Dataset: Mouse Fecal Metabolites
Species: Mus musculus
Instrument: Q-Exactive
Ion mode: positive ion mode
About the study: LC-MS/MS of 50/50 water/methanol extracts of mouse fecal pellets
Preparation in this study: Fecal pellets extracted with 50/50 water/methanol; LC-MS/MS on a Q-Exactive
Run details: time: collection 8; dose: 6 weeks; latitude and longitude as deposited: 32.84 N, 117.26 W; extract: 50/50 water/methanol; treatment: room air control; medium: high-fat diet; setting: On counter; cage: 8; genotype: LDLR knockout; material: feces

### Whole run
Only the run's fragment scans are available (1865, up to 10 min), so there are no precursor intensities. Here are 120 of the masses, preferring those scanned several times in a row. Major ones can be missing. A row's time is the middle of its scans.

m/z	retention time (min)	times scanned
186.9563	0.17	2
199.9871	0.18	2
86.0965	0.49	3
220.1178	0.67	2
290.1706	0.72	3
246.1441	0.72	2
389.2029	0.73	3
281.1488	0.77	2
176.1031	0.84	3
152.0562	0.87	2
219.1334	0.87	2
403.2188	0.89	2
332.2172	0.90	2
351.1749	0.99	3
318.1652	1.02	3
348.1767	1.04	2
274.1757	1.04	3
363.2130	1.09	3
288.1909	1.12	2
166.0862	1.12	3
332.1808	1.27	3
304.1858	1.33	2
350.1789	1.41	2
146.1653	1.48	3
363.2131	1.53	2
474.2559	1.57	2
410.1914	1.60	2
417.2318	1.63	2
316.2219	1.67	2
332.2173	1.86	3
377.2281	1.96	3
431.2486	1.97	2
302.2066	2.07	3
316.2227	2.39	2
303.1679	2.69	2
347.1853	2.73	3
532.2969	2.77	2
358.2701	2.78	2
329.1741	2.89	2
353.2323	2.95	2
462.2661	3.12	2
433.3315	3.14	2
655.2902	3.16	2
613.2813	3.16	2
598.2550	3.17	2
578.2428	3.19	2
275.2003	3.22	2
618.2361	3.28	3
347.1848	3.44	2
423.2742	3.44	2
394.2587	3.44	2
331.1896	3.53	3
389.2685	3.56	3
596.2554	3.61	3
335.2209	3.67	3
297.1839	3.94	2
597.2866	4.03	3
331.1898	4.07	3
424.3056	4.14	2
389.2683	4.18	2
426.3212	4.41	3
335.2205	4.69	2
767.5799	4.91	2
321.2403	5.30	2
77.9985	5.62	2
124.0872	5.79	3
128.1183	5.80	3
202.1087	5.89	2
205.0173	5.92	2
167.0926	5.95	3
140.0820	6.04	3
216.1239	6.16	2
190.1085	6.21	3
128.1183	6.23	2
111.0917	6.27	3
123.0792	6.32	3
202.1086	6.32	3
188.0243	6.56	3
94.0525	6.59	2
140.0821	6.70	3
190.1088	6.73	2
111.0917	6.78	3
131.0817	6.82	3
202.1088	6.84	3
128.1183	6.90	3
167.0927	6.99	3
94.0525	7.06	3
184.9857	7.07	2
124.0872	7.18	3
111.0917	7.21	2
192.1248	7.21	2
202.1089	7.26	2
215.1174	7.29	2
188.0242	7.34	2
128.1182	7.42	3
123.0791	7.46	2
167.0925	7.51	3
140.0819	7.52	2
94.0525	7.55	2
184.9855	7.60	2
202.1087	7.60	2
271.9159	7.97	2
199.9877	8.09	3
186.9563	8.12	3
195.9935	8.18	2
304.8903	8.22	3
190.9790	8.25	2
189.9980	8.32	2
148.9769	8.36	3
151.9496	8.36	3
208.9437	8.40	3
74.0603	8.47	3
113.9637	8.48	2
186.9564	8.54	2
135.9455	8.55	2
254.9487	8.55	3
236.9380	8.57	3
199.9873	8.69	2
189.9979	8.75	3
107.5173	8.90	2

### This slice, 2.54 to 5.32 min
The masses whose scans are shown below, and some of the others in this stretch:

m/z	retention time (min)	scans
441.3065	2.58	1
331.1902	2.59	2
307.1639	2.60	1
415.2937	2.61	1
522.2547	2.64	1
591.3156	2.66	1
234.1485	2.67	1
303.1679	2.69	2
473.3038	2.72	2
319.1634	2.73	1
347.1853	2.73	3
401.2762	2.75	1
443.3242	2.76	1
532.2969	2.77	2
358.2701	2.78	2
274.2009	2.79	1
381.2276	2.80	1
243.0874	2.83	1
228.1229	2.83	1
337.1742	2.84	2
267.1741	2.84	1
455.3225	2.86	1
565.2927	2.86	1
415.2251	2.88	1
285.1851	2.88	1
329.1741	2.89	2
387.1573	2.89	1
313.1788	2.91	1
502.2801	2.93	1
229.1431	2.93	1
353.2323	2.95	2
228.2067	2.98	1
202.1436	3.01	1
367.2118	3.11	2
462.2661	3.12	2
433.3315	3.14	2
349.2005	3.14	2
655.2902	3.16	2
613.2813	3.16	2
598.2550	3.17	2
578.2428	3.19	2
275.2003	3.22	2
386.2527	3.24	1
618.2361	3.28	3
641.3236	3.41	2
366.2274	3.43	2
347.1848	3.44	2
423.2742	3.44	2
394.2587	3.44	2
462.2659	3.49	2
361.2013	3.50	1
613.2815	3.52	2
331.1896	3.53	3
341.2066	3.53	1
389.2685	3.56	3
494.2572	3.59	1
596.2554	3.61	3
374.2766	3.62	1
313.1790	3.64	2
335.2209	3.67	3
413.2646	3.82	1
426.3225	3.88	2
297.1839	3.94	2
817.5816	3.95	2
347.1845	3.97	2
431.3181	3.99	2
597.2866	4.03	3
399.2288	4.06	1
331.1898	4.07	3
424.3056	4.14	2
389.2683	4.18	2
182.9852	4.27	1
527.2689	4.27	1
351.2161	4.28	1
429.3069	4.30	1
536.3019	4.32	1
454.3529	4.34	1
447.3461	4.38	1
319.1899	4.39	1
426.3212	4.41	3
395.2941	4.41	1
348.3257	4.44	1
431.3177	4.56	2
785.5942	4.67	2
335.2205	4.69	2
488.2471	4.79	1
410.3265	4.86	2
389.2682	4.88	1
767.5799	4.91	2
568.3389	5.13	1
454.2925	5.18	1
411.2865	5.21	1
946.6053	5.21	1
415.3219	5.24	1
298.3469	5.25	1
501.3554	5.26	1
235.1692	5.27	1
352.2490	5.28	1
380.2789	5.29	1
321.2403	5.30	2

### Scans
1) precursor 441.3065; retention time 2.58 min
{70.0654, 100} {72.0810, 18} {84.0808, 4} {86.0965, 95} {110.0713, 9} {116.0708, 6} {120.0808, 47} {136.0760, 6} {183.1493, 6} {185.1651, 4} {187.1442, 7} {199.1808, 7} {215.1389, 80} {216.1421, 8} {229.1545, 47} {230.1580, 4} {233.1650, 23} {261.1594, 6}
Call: Likely formula C22H40N4O5 ([M+H]+, ion C22H41N4O5+). Estimated probability 0.99.
Fragment ions: 233.1650: C14H21N2O+; 229.1545: C11H21N2O3+; 215.1389: C10H19N2O3+; 199.1808: C11H23N2O+; 187.1442: C9H19N2O2+; 185.1651: C10H21N2O+; 183.1493: C10H19N2O+; 136.0760: C8H10NO+; 120.0808: C8H10N+; 116.0708: C5H10NO2+; 110.0713: C5H8N3+; 86.0965: C5H12N+; 84.0808: C5H10N+; 72.0810: C4H10N+; 70.0654: C4H8N+

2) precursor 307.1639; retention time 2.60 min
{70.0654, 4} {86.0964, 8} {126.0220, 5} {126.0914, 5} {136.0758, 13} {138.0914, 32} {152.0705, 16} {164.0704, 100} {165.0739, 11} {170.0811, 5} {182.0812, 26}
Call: Ion formula C16H23N2O4+; adduct and structure open. Estimated probability 0.99.
Fragment ions: 182.0812: C9H12NO3+; 170.0811: C8H12NO3+; 164.0704: C9H10NO2+; 152.0705: C8H10NO2+; 138.0914: C8H12NO+; 136.0758: C8H10NO+; 126.0914: C7H12NO+; 86.0964: C5H12N+; 70.0654: C4H8N+

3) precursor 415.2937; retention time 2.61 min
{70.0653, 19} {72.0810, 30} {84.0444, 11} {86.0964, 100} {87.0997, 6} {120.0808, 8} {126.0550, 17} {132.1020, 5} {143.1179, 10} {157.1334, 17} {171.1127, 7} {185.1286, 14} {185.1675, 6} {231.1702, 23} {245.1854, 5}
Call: Likely formula C20H38N4O5 ([M+H]+, ion C20H39N4O5+). Estimated probability 0.95.
Fragment ions: 245.1854: C12H25N2O3+; 231.1702: C11H23N2O3+; 185.1286: C9H17N2O2+; 171.1127: C8H15N2O2+; 157.1334: C8H17N2O+; 143.1179: C7H15N2O+; 132.1020: C6H14NO2+; 126.0550: C6H8NO2+; 120.0808: C8H10N+; 86.0964: C5H12N+; 84.0444: C4H6NO+; 72.0810: C4H10N+; 70.0653: C4H8N+

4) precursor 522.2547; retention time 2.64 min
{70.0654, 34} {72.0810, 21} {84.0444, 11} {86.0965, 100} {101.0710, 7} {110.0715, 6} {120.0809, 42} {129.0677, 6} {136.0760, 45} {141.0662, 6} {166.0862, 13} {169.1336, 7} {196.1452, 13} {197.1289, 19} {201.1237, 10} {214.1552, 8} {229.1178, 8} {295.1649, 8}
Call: Likely formula C24H35N5O8 ([M+H]+, ion C24H36N5O8+). Estimated probability 0.92. Class: Polypeptides.
Fragment ions: 295.1649: C15H23N2O4+; 229.1178: C10H17N2O4+; 214.1552: C10H20N3O2+; 201.1237: C9H17N2O3+; 197.1289: C10H17N2O2+; 196.1452: C10H18N3O+; 169.1336: C9H17N2O+; 166.0862: C9H12NO2+; 141.0662: C6H9N2O2+; 136.0760: C8H10NO+; 120.0809: C8H10N+; 110.0715: C5H8N3+; 101.0710: C4H9N2O+; 86.0965: C5H12N+; 84.0444: C4H6NO+; 72.0810: C4H10N+; 70.0654: C4H8N+
Ranked candidates for C24H35N5O8 [M+H]+: 0.15 CC(C)CC(NC(=O)C(N)CCC(N)=O)C(=O)NC(CC(=O)O)C(=O)NC(Cc1ccccc1)C(=O)O (in silico); 0.05 CCC(C)C(NC(=O)C(N)CCC(N)=O)C(=O)NC(CC(=O)O)C(=O)NC(Cc1ccccc1)C(=O)O (in silico); 0.80 other

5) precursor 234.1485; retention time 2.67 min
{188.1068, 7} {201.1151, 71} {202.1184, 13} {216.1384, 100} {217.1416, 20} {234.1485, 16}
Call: Ion formula C14H20NO2+; adduct and structure open. Estimated probability 1.00. Class: Indoles and derivatives.
Fragment ions: 234.1485: C14H20NO2+ (precursor); 216.1384: C14H18NO+; 201.1151: C13H15NO+•; 188.1068: C12H14NO+

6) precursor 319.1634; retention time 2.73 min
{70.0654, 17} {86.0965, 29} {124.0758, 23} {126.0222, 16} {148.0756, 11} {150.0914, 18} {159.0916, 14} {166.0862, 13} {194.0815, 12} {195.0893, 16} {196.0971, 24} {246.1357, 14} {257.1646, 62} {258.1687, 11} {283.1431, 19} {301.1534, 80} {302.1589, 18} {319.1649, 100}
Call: Likely formula C17H22N2O4 ([M+H]+, ion C17H23N2O4+). Estimated probability 0.91.
Fragment ions: 319.1649: C17H23N2O4+ (precursor); 301.1534: C17H21N2O3+; 283.1431: C17H19N2O2+; 257.1646: C16H21N2O+; 246.1357: C14H18N2O2+•; 196.0971: C10H14NO3+; 195.0893: C10H13NO3+•; 194.0815: C10H12NO3+; 166.0862: C9H12NO2+; 159.0916: C10H11N2+; 150.0914: C9H12NO+; 148.0756: C9H10NO+; 124.0758: C7H10NO+; 86.0965: C5H12N+; 70.0654: C4H8N+

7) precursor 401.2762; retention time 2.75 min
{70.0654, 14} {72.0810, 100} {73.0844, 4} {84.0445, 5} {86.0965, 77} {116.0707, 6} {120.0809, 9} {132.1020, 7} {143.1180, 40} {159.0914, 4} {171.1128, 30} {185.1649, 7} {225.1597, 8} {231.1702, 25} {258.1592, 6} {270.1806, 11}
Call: Likely formula C19H36N4O5 ([M+H]+, ion C19H37N4O5+). Estimated probability 0.97. Class: Polypeptides.
Fragment ions: 270.1806: C13H24N3O3+; 231.1702: C11H23N2O3+; 225.1597: C12H21N2O2+; 185.1649: C10H21N2O+; 171.1128: C8H15N2O2+; 159.0914: C10H11N2+; 143.1180: C7H15N2O+; 132.1020: C6H14NO2+; 120.0809: C8H10N+; 116.0707: C5H10NO2+; 86.0965: C5H12N+; 84.0445: C4H6NO+; 72.0810: C4H10N+; 70.0654: C4H8N+

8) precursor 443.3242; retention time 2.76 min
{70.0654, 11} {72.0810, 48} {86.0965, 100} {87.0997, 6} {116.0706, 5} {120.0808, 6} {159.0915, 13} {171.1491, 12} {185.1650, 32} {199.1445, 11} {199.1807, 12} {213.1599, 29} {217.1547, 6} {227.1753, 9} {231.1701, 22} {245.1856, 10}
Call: Likely formula C22H42N4O5 ([M+H]+, ion C22H43N4O5+). Estimated probability 1.00. Class: Polypeptides.
Fragment ions: 245.1856: C12H25N2O3+; 231.1701: C11H23N2O3+; 227.1753: C12H23N2O2+; 217.1547: C10H21N2O3+; 213.1599: C11H21N2O2+; 199.1807: C11H23N2O+; 199.1445: C10H19N2O2+; 185.1650: C10H21N2O+; 171.1491: C9H19N2O+; 159.0915: C10H11N2+; 120.0808: C8H10N+; 116.0706: C5H10NO2+; 86.0965: C5H12N+; 72.0810: C4H10N+; 70.0654: C4H8N+

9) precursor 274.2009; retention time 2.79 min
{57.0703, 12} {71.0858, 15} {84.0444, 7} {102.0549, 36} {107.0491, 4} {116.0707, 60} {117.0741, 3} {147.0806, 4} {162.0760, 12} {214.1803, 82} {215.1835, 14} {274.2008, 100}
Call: Likely formula C14H27NO4 ([M+H]+, ion C14H28NO4+). Estimated probability 0.89. Class: Carboxylic acids and derivatives.
Fragment ions: 274.2008: C14H28NO4+ (precursor); 214.1803: C12H24NO2+; 162.0760: C6H12NO4+; 147.0806: C10H11O+; 116.0707: C5H10NO2+; 107.0491: C7H7O+; 102.0549: C4H8NO2+; 84.0444: C4H6NO+; 71.0858: C5H11+; 57.0703: C4H9+

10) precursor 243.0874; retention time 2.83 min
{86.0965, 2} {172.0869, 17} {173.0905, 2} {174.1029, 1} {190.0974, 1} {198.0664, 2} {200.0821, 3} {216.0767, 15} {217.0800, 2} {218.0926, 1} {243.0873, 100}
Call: lumichrome, C12H10N4O2, [M+H]+, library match (level 2). SMILES Cc1cc2nc3[nH]c(=O)[nH]c(=O)c3nc2cc1C Regioisomers cannot be ruled out by MS2. Compound class: Organoheterocyclic compounds > Pteridines and derivatives.
Fragment ions: 243.0873: C12H11N4O2+ (precursor); 216.0767: C11H10N3O2+; 200.0821: C11H10N3O+; 198.0664: C11H8N3O+; 172.0869: C10H10N3+

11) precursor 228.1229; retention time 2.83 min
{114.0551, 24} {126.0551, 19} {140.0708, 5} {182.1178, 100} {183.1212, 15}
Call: Likely formula C11H17NO4 ([M+H]+, ion C11H18NO4+). Estimated probability 0.99. Class: Carboxylic acids and derivatives.
Fragment ions: 182.1178: C10H16NO2+; 140.0708: C7H10NO2+; 126.0551: C6H8NO2+; 114.0551: C5H8NO2+
Ranked candidates for C11H17NO4 [M+H]+: 0.15 2-(2,6-dioxopiperidin-1-yl)-4-methylpentanoic acid, CC(C)CC(C(=O)O)N1C(=O)CCCC1=O; 0.14 2-(2,6-dioxopiperidin-1-yl)-3-methylpentanoic acid, CCC(C)C(C(=O)O)N1C(=O)CCCC1=O; 0.08 2-(2,6-dioxopiperidin-1-yl)hexanoic acid, CCCCC(C(=O)O)N1C(=O)CCCC1=O; 0.63 other

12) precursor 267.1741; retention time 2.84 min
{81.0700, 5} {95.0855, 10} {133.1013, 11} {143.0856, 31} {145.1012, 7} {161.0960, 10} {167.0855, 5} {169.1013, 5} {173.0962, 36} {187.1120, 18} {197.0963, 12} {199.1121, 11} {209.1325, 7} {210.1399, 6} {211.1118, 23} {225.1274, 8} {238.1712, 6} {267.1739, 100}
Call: Ion formula C19H23O+; adduct and structure open. Estimated probability 0.99.
Fragment ions: 267.1739: C19H23O+ (precursor); 238.1712: C18H22+•; 225.1274: C16H17O+; 211.1118: C15H15O+; 210.1399: C16H18+•; 209.1325: C16H17+; 199.1121: C14H15O+; 197.0963: C14H13O+; 187.1120: C13H15O+; 173.0962: C12H13O+; 169.1013: C13H13+; 167.0855: C13H11+; 161.0960: C11H13O+; 145.1012: C11H13+; 143.0856: C11H11+; 133.1013: C10H13+; 95.0855: C7H11+; 81.0700: C6H9+

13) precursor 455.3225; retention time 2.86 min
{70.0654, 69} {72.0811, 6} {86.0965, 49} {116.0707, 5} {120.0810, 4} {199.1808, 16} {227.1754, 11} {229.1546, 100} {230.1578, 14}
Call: Ion formula C23H43N4O5+; adduct and structure open. Estimated probability 1.00. Class: Polypeptides.
Fragment ions: 229.1546: C11H21N2O3+; 227.1754: C12H23N2O2+; 199.1808: C11H23N2O+; 120.0810: C8H10N+; 116.0707: C5H10NO2+; 86.0965: C5H12N+; 72.0811: C4H10N+; 70.0654: C4H8N+

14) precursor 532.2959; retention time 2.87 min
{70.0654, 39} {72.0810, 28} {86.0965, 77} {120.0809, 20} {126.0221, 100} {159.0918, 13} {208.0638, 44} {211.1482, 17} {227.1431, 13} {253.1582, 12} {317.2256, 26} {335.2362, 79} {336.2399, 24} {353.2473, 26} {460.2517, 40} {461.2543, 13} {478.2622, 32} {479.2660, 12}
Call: Likely formula C26H45NO8S ([M+H]+, ion C26H46NO8S+). Estimated probability 0.93. Class: Steroids and steroid derivatives.
Fragment ions: 478.2622: C26H40NO5S+; 460.2517: C26H38NO4S+; 353.2473: C24H33O2+; 335.2362: C24H31O+; 317.2256: C24H29+; 253.1582: C18H21O+; 227.1431: C16H19O+; 211.1482: C16H19+; 208.0638: C7H14NO4S+; 126.0221: C2H8NO3S+; 120.0809: C8H10N+; 86.0965: C5H12N+; 72.0810: C4H10N+; 70.0654: C4H8N+
Ranked candidates for C26H45NO8S [M+H]+: 0.04 CC(CCC(=O)NCCS(=O)(=O)O)C1CCC2(O)C3C(O)CC4CC(O)CC(O)C4(C)C3CCC12C; 0.03 CC(CCC(=O)NCCS(=O)(=O)O)C1CCC2C3C(O)C(O)C4CC(O)CCC4(C)C3CC(O)C12C (in silico); 0.03 CC(CCC(=O)NCCS(=O)(=O)O)C1C(O)CC2C3C(O)C(O)C4CC(O)CCC4(C)C3CCC21C (in silico); 0.90 other

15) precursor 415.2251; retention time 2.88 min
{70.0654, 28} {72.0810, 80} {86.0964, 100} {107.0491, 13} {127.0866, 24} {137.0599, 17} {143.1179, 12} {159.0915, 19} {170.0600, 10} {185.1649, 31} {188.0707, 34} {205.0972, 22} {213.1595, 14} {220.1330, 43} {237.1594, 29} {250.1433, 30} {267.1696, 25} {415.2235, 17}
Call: Likely formula C23H30N2O5 ([M+H]+, ion C23H31N2O5+). Estimated probability 0.93.
Fragment ions: 415.2235: C23H31N2O5+ (precursor); 267.1696: C14H23N2O3+; 250.1433: C14H20NO3+; 237.1594: C13H21N2O2+; 220.1330: C13H18NO2+; 213.1595: C11H21N2O2+; 205.0972: C11H13N2O2+; 188.0707: C11H10NO2+; 185.1649: C10H21N2O+; 170.0600: C11H8NO+; 159.0915: C10H11N2+; 143.1179: C7H15N2O+; 137.0599: C8H9O2+; 127.0866: C6H11N2O+; 107.0491: C7H7O+; 86.0964: C5H12N+; 72.0810: C4H10N+; 70.0654: C4H8N+
Ranked candidates for C23H30N2O5 [M+H]+: 0.21 COc1cc(CCC(=O)NCCCCNC(=O)CCc2ccc(O)cc2)ccc1O (in silico); 0.79 other

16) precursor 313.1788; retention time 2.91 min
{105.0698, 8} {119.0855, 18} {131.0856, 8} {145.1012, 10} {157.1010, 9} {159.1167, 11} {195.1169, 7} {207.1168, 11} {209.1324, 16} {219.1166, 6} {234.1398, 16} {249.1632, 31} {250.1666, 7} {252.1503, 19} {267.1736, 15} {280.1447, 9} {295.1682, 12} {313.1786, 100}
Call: Ion formula C20H25O3+; adduct and structure open. Estimated probability 1.00.
Fragment ions: 313.1786: C20H25O3+ (precursor); 295.1682: C20H23O2+; 280.1447: C19H20O2+•; 267.1736: C19H23O+; 252.1503: C18H20O+•; 249.1632: C19H21+; 234.1398: C18H18+•; 219.1166: C17H15+; 209.1324: C16H17+; 207.1168: C16H15+; 195.1169: C15H15+; 159.1167: C12H15+; 157.1010: C12H13+; 145.1012: C11H13+; 131.0856: C10H11+; 119.0855: C9H11+; 105.0698: C8H9+

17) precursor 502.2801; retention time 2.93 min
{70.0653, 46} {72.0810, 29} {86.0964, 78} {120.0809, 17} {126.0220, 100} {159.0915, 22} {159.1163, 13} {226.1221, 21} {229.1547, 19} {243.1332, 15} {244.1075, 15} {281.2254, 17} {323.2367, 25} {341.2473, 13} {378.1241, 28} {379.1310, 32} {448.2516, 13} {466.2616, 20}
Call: Likely formula C25H43NO7S ([M+H]+, ion C25H44NO7S+). Estimated probability 0.94.
Fragment ions: 466.2616: C25H40NO5S+; 448.2516: C25H38NO4S+; 341.2473: C23H33O2+; 323.2367: C23H31O+; 226.1221: C15H16NO+; 159.1163: C12H15+; 126.0220: C2H8NO3S+; 120.0809: C8H10N+; 86.0964: C5H12N+; 72.0810: C4H10N+; 70.0653: C4H8N+
Ranked candidates for C25H43NO7S [M+H]+: 0.10 CC(CC(=O)NCCS(=O)(=O)O)C1CCC2C3C(O)C(O)C4CC(O)CCC4(C)C3CCC12C (in silico); 0.90 other

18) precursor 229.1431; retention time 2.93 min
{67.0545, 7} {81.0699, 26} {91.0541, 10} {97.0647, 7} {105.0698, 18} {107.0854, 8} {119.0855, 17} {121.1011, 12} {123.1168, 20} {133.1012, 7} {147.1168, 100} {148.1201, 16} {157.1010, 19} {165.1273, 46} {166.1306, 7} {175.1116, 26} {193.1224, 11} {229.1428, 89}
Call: Ion formula C12H21O4+; adduct and structure open. Estimated probability 1.00.
Fragment ions: 229.1428: C12H21O4+ (precursor); 193.1224: C12H17O2+; 175.1116: C12H15O+; 165.1273: C11H17O+; 157.1010: C12H13+; 147.1168: C11H15+; 133.1012: C10H13+; 123.1168: C9H15+; 121.1011: C9H13+; 119.0855: C9H11+; 107.0854: C8H11+; 105.0698: C8H9+; 97.0647: C6H9O+; 91.0541: C7H7+; 81.0699: C6H9+; 67.0545: C5H7+

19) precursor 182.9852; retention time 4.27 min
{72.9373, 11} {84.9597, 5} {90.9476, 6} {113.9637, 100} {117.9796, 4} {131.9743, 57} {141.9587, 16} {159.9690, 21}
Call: Reads as inorganic or metal-containing ion. Estimated probability 0.80.

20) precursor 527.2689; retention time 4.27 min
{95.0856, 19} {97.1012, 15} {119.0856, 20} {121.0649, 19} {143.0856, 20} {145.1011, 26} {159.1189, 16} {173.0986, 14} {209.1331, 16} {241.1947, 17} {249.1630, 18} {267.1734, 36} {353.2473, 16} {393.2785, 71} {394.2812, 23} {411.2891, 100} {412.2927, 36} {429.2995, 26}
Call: Likely formula C27H42O8S ([M+H]+, ion C27H43O8S+). Estimated probability 0.76. Class: Steroids and steroid derivatives.
Fragment ions: 429.2995: C27H41O4+; 353.2473: C24H33O2+; 267.1734: C19H23O+; 249.1630: C19H21+; 241.1947: C18H25+; 209.1331: C16H17+; 173.0986: C9H17OS+; 145.1011: C11H13+; 143.0856: C11H11+; 121.0649: C8H9O+; 119.0856: C9H11+; 97.1012: C7H13+; 95.0856: C7H11+

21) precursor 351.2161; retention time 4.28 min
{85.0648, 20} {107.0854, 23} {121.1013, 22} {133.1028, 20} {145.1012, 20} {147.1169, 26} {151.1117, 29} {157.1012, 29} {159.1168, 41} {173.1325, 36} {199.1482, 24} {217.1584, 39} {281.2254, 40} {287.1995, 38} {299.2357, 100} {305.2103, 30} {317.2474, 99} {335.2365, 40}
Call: Likely formula C20H30O5 ([M+H]+, ion C20H31O5+). Estimated probability 0.89.
Fragment ions: 305.2103: C19H29O3+; 287.1995: C19H27O2+; 217.1584: C15H21O+; 199.1482: C15H19+; 173.1325: C13H17+; 159.1168: C12H15+; 157.1012: C12H13+; 151.1117: C10H15O+; 147.1169: C11H15+; 145.1012: C11H13+; 121.1013: C9H13+; 107.0854: C8H11+; 85.0648: C5H9O+

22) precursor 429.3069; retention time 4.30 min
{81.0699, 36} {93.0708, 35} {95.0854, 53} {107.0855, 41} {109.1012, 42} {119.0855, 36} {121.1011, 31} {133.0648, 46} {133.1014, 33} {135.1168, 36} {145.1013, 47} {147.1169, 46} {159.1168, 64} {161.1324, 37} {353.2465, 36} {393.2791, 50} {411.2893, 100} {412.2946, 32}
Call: Best ion formula, uncertain: C21H41N4O5+. The call may need more than this one scan. Estimated probability 0.57.
Fragment ions: 161.1324: C12H17+; 159.1168: C12H15+; 147.1169: C11H15+; 145.1013: C11H13+; 135.1168: C10H15+; 133.1014: C10H13+; 133.0648: C9H9O+; 121.1011: C9H13+; 119.0855: C9H11+; 109.1012: C8H13+; 107.0855: C8H11+; 95.0854: C7H11+; 93.0708: C7H9+; 81.0699: C6H9+

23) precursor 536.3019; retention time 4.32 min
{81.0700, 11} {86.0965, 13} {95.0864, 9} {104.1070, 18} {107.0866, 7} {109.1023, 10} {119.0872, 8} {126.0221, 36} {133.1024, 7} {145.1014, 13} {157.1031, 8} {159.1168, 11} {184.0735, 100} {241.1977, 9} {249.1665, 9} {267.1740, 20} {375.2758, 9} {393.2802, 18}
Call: Fragments with one fitting formula: 159.1168 C12H15+, 145.1014 C11H13+, 104.1070 C5H14NO+, 95.0864 C7H11+, 86.0965 C5H12N+, 81.0700 C6H9+. Possible markers: 104.1070 (choline). Formula: undetermined. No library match.

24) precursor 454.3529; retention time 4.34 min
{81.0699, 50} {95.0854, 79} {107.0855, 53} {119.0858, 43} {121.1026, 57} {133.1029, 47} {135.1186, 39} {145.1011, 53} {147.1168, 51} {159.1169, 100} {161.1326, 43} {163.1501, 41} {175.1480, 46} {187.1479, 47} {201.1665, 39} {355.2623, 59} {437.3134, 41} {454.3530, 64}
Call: Best ion formula, uncertain: C26H48NO5+.

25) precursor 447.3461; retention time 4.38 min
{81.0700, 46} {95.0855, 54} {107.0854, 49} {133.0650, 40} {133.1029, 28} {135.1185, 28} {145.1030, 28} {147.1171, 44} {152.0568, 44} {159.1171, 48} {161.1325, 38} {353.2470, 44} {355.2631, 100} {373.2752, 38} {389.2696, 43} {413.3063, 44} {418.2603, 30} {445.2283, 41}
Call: Best ion formula, uncertain: C28H47O4+. A better scan would help confirm this.

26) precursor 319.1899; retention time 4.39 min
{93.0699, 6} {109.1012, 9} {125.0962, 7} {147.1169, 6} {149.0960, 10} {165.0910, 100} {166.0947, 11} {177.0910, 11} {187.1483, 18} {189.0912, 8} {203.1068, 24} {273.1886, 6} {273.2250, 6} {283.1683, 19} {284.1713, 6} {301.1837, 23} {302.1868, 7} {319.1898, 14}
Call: Likely formula C19H26O4 ([M+H]+, ion C19H27O4+). Estimated probability 0.82.
Fragment ions: 319.1898: C19H27O4+ (precursor); 283.1683: C19H23O2+; 203.1068: C13H15O2+; 189.0912: C12H13O2+; 187.1483: C14H19+; 177.0910: C11H13O2+; 165.0910: C10H13O2+; 149.0960: C10H13O+; 147.1169: C11H15+; 125.0962: C8H13O+; 109.1012: C8H13+; 93.0699: C7H9+
Ranked candidates for C19H26O4 [M+H]+: 0.12 Cc1c(C)c2c(c(C)c1O)C=CC(C)(CCCC(C)C(=O)O)O2 (in silico); 0.88 other

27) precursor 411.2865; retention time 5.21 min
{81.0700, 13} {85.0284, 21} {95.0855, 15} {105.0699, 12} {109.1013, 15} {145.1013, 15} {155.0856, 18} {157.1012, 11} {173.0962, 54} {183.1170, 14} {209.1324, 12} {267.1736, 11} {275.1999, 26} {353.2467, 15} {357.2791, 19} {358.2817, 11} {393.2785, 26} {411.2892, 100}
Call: Fragments with one fitting formula: 157.1012 C12H13+, 155.0856 C12H11+, 145.1013 C11H13+, 109.1013 C8H13+, 105.0699 C8H9+, 95.0855 C7H11+, 85.0284 C4H5O2+, 81.0700 C6H9+. Formula: undetermined. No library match.

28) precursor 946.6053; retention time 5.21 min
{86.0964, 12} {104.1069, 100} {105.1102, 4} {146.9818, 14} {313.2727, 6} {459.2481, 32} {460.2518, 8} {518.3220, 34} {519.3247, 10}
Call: Fragments with one fitting formula: 104.1069 C5H14NO+, 86.0964 C5H12N+. Possible markers: 104.1069 (choline). Formula: undetermined. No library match.

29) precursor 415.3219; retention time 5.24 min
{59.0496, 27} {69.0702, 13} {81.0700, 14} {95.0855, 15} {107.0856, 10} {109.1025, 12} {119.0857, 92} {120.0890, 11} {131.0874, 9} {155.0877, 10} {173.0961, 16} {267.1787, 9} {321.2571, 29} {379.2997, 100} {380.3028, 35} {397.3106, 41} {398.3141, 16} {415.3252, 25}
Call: Best ion formula, uncertain: C27H43O3+. Estimated probability 0.89.
Fragment ions: 415.3252: C27H43O3+ (precursor); 397.3106: C27H41O2+; 379.2997: C27H39O+; 321.2571: C24H33+; 173.0961: C12H13O+; 119.0857: C9H11+; 107.0856: C8H11+; 95.0855: C7H11+; 81.0700: C6H9+; 69.0702: C5H9+; 59.0496: C3H7O+
Ranked candidates for C27H42O3 [M+H]+: 0.07 CC(C=CCC(C)(C)O)C1CCC2C3=CC=C4CC(O)CC(O)C4(C)C3CCC21C; 0.04 CC(C=CCC(C)(C)O)C1CCC2C3C(=O)C=C4CC(O)CCC4(C)C3CCC12C; 0.04 CC1=C(C=CC2=CCCC3(C)C2CCC3C(C)CCCC(C)(C)O)CC(O)CC1=O; 0.85 other

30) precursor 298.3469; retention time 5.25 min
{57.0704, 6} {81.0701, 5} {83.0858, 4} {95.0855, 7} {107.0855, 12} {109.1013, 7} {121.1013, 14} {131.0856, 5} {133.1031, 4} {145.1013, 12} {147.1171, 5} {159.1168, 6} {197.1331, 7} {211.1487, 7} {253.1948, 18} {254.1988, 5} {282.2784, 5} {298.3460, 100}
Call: Ion formula C20H44N+; adduct and structure open. A better scan would help confirm this.

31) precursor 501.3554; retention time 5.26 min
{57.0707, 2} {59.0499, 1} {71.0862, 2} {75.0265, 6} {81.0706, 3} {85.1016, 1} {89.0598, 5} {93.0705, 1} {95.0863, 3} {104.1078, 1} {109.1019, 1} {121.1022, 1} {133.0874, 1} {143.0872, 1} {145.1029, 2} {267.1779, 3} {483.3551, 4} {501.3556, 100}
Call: Best ion formula, uncertain: C31H49O5+. A better scan would help confirm this.

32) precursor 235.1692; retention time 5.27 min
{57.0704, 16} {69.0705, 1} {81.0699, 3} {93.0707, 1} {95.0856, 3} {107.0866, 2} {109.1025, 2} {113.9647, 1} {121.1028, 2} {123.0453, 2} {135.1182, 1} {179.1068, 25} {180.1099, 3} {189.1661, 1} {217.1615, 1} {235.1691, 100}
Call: Likely 3,5-Ditert-butyl-4-hydroxybenzaldehyde, CC(C)(C)c1cc(C=O)cc(C(C)(C)C)c1O (C15H22O2, [M+H]+). Estimated probability 0.84.
Fragment ions: 235.1691: C15H23O2+ (precursor); 179.1068: C11H15O2+ (*c1cc(C=O)cc(C(C)(C)C)c1O); 107.0866: C8H11+; 95.0856: C7H11+; 93.0707: C7H9+; 81.0699: C6H9+; 69.0705: C5H9+; 57.0704: C4H9+ (*C(C)(C)C)
Ranked candidates for C15H22O2 [M+H]+: 0.84 3,5-Ditert-butyl-4-hydroxybenzaldehyde, CC(C)(C)c1cc(C=O)cc(C(C)(C)C)c1O; 0.06 3,5-Di-tert-butylsalicylaldehyde, CC(C)(C)c1cc(C=O)c(O)c(C(C)(C)C)c1; 0.10 other

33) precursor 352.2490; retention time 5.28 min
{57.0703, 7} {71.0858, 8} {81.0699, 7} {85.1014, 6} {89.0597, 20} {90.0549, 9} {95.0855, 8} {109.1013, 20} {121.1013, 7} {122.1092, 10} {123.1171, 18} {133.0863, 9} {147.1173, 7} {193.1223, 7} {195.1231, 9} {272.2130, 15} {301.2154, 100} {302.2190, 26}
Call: Best ion formula, uncertain: C20H34NO4+.

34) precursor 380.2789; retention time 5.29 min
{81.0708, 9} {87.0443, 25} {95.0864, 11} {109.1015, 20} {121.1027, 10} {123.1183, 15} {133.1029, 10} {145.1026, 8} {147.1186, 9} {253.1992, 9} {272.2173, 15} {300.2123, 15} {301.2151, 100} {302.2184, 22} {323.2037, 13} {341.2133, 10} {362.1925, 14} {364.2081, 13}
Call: Likely formula C22H34O4 ([M+NH4]+, ion C22H38NO4+). A better scan would help confirm this. Estimated probability 0.77.
Fragment ions: 301.2151: C20H29O2+; 109.1015: C8H13+; 95.0864: C7H11+; 87.0443: C4H7O2+; 81.0708: C6H9+

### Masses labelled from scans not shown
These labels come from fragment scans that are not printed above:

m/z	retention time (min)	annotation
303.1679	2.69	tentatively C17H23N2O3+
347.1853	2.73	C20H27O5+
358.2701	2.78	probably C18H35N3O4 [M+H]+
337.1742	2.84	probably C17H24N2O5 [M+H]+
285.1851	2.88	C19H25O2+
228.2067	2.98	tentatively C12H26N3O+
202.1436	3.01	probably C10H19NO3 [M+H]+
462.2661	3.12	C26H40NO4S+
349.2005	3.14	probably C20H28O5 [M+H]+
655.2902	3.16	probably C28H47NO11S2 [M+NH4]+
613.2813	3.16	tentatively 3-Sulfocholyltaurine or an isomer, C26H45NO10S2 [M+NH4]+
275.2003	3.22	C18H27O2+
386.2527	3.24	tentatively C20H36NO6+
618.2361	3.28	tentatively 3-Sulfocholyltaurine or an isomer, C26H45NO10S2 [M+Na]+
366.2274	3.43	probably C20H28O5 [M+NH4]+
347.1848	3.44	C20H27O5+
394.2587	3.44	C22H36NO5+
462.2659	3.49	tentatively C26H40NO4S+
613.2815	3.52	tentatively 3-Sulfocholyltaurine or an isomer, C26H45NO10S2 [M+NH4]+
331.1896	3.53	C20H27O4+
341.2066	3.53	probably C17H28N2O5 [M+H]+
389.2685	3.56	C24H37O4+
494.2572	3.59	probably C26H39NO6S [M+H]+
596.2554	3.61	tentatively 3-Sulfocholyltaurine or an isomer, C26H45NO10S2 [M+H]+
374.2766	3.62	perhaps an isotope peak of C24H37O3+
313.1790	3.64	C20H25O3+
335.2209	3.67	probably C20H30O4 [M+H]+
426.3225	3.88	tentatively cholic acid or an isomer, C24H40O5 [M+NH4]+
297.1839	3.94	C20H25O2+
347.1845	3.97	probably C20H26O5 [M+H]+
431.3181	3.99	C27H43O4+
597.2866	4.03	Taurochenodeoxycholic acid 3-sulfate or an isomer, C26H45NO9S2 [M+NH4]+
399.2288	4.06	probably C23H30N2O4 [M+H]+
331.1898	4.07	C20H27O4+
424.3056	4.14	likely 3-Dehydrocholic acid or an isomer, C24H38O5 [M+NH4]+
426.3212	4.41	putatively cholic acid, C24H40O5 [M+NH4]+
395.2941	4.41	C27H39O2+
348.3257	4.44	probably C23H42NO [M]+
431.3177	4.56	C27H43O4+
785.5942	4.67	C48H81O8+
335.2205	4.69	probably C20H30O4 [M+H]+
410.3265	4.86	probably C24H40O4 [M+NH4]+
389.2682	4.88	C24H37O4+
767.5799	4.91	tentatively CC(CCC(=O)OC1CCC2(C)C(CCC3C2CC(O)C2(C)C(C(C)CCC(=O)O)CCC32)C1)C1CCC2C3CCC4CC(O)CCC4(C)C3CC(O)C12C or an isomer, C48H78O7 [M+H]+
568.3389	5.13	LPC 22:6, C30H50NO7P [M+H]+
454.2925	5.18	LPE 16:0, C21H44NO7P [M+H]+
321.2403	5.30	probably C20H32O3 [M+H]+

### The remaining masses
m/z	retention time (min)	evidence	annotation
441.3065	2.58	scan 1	probably C22H40N4O5 [M+H]+
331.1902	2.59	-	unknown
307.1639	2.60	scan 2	C16H23N2O4+
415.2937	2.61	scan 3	probably C20H38N4O5 [M+H]+
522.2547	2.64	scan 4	probably C24H35N5O8 [M+H]+
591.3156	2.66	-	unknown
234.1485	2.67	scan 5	C14H20NO2+
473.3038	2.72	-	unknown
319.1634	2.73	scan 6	probably C17H22N2O4 [M+H]+
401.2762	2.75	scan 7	probably C19H36N4O5 [M+H]+
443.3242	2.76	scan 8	probably C22H42N4O5 [M+H]+
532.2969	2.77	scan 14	probably C26H45NO8S [M+H]+
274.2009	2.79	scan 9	probably C14H27NO4 [M+H]+
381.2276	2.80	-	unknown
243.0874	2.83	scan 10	putatively lumichrome, C12H10N4O2 [M+H]+
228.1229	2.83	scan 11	probably C11H17NO4 [M+H]+
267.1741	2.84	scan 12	C19H23O+
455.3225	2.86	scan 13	C23H43N4O5+
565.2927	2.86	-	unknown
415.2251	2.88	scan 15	probably C23H30N2O5 [M+H]+
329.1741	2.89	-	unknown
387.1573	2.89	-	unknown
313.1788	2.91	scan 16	C20H25O3+
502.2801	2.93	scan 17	probably C25H43NO7S [M+H]+
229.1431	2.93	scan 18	C12H21O4+
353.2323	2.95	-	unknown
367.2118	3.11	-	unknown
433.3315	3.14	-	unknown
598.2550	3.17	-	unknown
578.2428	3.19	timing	probably [M+H-H2O]+ of the molecule that gives 613.2813 (tentatively 3-Sulfocholyltaurine or an isomer)
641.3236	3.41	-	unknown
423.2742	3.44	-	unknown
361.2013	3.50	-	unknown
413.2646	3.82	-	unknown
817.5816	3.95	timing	probably [2M+H]+ of the molecule that gives 426.3225 (tentatively cholic acid or an isomer)
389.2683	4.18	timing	probably [M+H-H2O]+ of the molecule that gives 424.3056 (likely 3-Dehydrocholic acid or an isomer)
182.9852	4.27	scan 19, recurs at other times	probably an inorganic or metal-containing ion (perhaps background, or a peak's tail)
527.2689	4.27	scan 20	probably C27H42O8S [M+H]+
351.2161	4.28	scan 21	probably C20H30O5 [M+H]+
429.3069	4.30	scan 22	tentatively C21H41N4O5+
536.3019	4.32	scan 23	unknown
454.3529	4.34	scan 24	tentatively C26H48NO5+
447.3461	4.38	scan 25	tentatively C28H47O4+
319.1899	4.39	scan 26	probably C19H26O4 [M+H]+
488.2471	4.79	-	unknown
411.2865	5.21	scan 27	unknown
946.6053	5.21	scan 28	unknown
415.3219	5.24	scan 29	tentatively C27H43O3+
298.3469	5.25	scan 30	probably C20H44N+
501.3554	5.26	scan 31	tentatively C31H49O5+
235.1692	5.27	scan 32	likely 3,5-Ditert-butyl-4-hydroxybenzaldehyde, C15H22O2 [M+H]+, usually a lab contaminant
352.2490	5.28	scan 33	tentatively C20H34NO4+
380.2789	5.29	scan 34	probably C22H34O4 [M+NH4]+

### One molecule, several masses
- At 3.16 min, 2 masses probably come from one molecule, tentatively 3-Sulfocholyltaurine or an isomer (C26H45NO10S2): 613.2813 [M+NH4]+ and 578.2428 [M+H-H2O]+.
- At 3.88 min, 2 masses probably come from one molecule, tentatively cholic acid or an isomer (C24H40O5): 426.3225 [M+NH4]+ and 817.5816 [2M+H]+.
- At 4.14 min, 2 masses probably come from one molecule, likely 3-Dehydrocholic acid or an isomer (C24H38O5): 424.3056 [M+NH4]+ and 389.2683 [M+H-H2O]+.